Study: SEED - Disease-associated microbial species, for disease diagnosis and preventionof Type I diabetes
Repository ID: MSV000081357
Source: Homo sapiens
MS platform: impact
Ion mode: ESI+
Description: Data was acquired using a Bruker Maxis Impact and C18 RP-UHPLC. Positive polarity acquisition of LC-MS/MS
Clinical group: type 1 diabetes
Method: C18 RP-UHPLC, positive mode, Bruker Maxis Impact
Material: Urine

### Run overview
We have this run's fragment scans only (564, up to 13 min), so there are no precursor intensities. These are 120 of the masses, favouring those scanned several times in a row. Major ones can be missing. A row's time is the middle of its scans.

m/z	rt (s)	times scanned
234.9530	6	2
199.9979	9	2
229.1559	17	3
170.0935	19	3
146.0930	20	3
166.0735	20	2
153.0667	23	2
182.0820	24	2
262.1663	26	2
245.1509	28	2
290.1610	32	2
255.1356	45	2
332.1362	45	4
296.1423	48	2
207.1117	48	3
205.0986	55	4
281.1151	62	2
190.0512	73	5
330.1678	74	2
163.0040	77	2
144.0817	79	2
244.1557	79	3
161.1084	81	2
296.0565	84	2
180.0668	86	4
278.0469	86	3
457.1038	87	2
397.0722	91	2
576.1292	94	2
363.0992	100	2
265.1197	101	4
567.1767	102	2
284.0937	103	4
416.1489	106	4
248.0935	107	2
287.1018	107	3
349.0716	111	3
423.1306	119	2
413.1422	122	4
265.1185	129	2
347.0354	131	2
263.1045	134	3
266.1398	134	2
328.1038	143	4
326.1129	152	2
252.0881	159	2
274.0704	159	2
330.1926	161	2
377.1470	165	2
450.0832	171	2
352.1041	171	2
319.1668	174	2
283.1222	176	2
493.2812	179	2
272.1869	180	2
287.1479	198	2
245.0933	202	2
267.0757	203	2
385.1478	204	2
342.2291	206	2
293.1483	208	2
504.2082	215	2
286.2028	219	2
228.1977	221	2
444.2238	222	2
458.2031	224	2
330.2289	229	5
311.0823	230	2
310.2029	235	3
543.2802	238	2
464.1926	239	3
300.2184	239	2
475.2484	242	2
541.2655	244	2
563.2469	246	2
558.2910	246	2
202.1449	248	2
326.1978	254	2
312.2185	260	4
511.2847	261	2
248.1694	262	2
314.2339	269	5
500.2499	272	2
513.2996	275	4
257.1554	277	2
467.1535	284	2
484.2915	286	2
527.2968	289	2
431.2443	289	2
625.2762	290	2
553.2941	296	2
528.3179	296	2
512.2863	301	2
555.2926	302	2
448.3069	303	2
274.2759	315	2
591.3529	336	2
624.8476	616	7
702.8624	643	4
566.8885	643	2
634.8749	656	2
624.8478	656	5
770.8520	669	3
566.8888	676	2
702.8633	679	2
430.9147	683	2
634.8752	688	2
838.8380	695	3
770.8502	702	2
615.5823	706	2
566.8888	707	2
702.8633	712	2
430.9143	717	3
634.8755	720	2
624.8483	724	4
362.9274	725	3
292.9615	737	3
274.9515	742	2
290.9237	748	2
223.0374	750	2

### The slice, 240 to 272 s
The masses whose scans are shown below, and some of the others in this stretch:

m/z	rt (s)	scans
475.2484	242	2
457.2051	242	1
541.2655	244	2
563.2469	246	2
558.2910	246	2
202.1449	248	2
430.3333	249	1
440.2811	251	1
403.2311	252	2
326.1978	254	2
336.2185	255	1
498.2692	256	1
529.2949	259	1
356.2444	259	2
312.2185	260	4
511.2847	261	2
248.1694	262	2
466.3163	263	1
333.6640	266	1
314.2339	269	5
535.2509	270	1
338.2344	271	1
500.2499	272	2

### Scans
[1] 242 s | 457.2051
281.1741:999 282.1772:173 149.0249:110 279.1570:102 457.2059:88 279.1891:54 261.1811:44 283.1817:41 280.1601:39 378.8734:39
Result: Likely metal adduct ion.

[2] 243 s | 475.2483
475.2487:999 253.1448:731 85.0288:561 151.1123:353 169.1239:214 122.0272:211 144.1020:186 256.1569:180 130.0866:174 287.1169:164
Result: Likely formula C22H38N2O7S ([M+H]+, ion C22H39N2O7S+).
Chance of each structure for C22H38N2O7S [M+H]+: CCCCCC=CC(CC(=O)OC(CC(=O)[O-])C[N+](C)(C)C)SCC(NC(C)=O)C(=O)O (in silico), p=0.17; something else, p=0.83
Peak formulas, by exact mass: 85.0288 C4H5O2+; 122.0272 C3H8NO2S+; 130.0866 C6H12NO2+; 144.1020 C7H14NO2+; 151.1123 C10H15O+; 169.1239 C10H17O2+; 253.1448 C14H21O4+; 256.1569 C13H22NO4+; 287.1169 C10H23O7S+; 475.2487 precursor

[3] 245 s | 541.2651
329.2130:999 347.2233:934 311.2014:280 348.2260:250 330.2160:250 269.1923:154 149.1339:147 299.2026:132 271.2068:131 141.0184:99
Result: [M+H]+ of C27H40O11; a weak lead is CC12CCC(OC3OC(C(=O)O)C(O)C(O)C3O)CC1CCC1C2C(=O)CC2(C)C1CCC2(O)C(=O)CO or something close to it. Likely class: Steroids and steroid derivatives.
Chance of each structure for C27H40O11 [M+H]+: CC12CCC(OC3OC(C(=O)O)C(O)C(O)C3O)CC1CCC1C2C(=O)CC2(C)C1CCC2(O)C(=O)CO, p=0.33; CC12CCC(O)CC1CCC1C2C(=O)CC2(C)C1CCC2(O)C(=O)COC1OC(C(=O)O)C(O)C(O)C1O, p=0.23; something else, p=0.44
Peak formulas, by exact mass: 141.0184 C6H5O4+; 149.1339 C11H17+; 269.1923 C19H25O+; 271.2068 C19H27O+; 299.2026 C20H27O2+; 311.2014 C21H27O2+; 329.2130 C21H29O3+; 347.2233 C21H31O4+

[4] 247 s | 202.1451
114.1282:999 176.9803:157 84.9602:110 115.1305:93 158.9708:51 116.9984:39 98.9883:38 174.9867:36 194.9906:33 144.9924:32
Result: Likely N-Acetylaminooctanoic acid, CCCCCCC(NC(C)=O)C(=O)O (C10H19NO3, [M+H]+). Likely class: Carboxylic acids and derivatives.
Chance of each structure for C10H19NO3 [M+H]+: N-Acetylaminooctanoic acid, CCCCCCC(NC(C)=O)C(=O)O, p=0.74; something else, p=0.26
Peak formulas, by exact mass: 114.1282 C7H16N+ loss of C3H4O3

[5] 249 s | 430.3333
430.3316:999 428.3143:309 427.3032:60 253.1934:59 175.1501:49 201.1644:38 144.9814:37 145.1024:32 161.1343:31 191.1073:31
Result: Ion formula probably C27H44NO3+.

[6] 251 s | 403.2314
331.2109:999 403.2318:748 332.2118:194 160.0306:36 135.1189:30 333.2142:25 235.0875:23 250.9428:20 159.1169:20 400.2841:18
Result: Ion formula probably C18H36NaO8+. A better scan would help confirm this.
Chance of each structure for C18H36O8 [M+Na]+: CCC(C)COCCOCCOCCOCCOCCOCCC(=O)O, p=0.17; CCCCCOCCOCCOCCOCCOCCOCCC(=O)O, p=0.04; CC(O)COC(C)COC(C)COC(C)COC(C)COCCC(=O)O, p=0.03; CC(O)COC(C)COC(C)COC(C)COC(C)COC(C)C(=O)O (in silico), p=0.03; something else, p=0.73
Peak formulas, by exact mass: 331.2109 C15H32NaO6+ loss of C3H4O2; 403.2318 precursor

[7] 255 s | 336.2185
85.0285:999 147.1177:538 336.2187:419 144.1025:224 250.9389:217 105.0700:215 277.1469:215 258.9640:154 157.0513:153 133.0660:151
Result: Tentatively the lipid CAR 12:4 (C19H29NO4, [M+H]+).
Peak formulas, by exact mass: 85.0285 C4H5O2+; 105.0700 C8H9+; 133.0660 C9H9O+; 144.1025 C7H14NO2+; 147.1177 C11H15+; 336.2187 precursor

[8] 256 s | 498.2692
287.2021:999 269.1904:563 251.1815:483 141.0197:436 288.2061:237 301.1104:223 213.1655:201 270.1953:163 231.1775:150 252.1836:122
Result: Likely formula C25H36O9 ([M+NH4]+, ion C25H40NO9+). Likely class: Steroids and steroid derivatives.
Chance of each structure for C25H36O9 [M+NH4]+: 11-Oxo-androsterone glucuronide, CC12CC(=O)C3C(CCC4CC(OC5OC(C(=O)O)C(O)C(O)C5O)CCC43C)C1CCC2=O, p=0.10; something else, p=0.90
Peak formulas, by exact mass: 141.0197 C6H5O4+; 213.1655 C16H21+; 251.1815 C19H23+; 269.1904 C19H25O+; 287.2021 C19H27O2+

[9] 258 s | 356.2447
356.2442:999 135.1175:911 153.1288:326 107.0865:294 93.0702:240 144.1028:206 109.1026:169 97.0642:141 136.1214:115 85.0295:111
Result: Likely formula C19H33NO5 ([M+H]+, ion C19H34NO5+).
Peak formulas, by exact mass: 85.0295 C4H5O2+; 93.0702 C7H9+; 107.0865 C8H11+; 109.1026 C8H13+; 135.1175 C10H15+; 144.1028 C7H14NO2+; 153.1288 C10H17O+; 356.2442 precursor

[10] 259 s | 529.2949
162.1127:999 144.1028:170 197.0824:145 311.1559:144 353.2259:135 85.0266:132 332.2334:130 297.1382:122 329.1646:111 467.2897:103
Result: By mass alone: 144.1028 C7H14NO2+. No formula scored well. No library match.

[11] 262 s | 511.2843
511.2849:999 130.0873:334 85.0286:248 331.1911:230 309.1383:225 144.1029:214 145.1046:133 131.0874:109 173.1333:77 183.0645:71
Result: Ion formula probably C26H43N2O6S+.
Peak formulas, by exact mass: 85.0286 C4H5O2+; 130.0873 C6H12NO2+; 144.1029 C7H14NO2+; 145.1046 C8H17S+; 173.1333 C13H17+; 309.1383 C13H25O6S+; 331.1911 C20H27O4+; 511.2849 precursor

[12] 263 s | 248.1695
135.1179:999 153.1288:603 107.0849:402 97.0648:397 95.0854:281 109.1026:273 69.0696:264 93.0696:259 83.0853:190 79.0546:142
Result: Composition C12H26NO2S+; not identified further. A better scan would help confirm this.
Peak formulas, by exact mass: 69.0696 C5H9+; 79.0546 C6H7+; 83.0853 C6H11+; 93.0696 C7H9+; 95.0854 C7H11+; 97.0648 C6H9O+; 109.1026 C8H13+; 135.1179 C10H15+; 153.1288 C10H17O+

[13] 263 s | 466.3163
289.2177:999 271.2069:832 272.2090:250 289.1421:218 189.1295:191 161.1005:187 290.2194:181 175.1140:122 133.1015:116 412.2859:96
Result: Ion formula probably C26H44NO6+. A better scan would help confirm this.
Peak formulas, by exact mass: 133.1015 C10H13+; 271.2069 C19H27O+; 289.2177 C19H29O2+; 412.2859 C26H38NO3+ loss of 3 H2O

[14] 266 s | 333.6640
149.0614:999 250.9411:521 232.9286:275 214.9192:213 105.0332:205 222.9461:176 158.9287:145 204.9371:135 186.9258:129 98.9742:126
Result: No formula scored well. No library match.

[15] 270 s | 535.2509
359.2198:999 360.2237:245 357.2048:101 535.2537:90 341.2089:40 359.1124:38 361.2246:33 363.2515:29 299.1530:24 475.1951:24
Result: Likely formula C26H40O10 ([M+Na]+, ion C26H40NaO10+).
Peak formulas, by exact mass: 341.2089 C20H30NaO3+; 357.2048 C20H30NaO4+; 359.2198 C20H32NaO4+; 535.2537 precursor

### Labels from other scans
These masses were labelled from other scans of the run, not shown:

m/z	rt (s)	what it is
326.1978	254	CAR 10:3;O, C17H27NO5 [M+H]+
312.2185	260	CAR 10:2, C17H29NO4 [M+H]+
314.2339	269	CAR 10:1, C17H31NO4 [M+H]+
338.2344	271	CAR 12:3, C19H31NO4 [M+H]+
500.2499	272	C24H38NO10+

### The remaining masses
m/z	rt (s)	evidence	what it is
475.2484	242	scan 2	probably C22H38N2O7S [M+H]+
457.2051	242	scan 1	probably a metal adduct ion
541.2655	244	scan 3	tentatively CC12CCC(OC3OC(C(=O)O)C(O)C(O)C3O)CC1CCC1C2C(=O)CC2(C)C1CCC2(O)C(=O)CO or an isomer, C27H40O11 [M+H]+
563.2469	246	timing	probably [M+Na]+ of the molecule that gives 541.2655 (C27H40O11)
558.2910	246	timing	probably [M+NH4]+ of the molecule that gives 541.2655 (C27H40O11)
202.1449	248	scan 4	likely N-Acetylaminooctanoic acid, C10H19NO3 [M+H]+
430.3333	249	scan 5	tentatively C27H44NO3+
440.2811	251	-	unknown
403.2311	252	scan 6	tentatively C18H36NaO8+
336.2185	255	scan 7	tentatively CAR 12:4, C19H29NO4 [M+H]+
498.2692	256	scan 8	probably C25H36O9 [M+NH4]+
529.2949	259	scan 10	unknown
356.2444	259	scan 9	probably C19H33NO5 [M+H]+
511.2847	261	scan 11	tentatively C26H43N2O6S+
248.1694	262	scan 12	probably C12H26NO2S+
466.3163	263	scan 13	tentatively C26H44NO6+
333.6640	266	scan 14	unknown
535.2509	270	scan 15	probably C26H40O10 [M+Na]+

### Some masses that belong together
- At 244 s, 3 masses probably come from one molecule, tentatively CC12CCC(OC3OC(C(=O)O)C(O)C(O)C3O)CC1CCC1C2C(=O)CC2(C)C1CCC2(O)C(=O)CO or an isomer (C27H40O11): 541.2655 [M+H]+, 563.2469 [M+Na]+ and 558.2910 [M+NH4]+.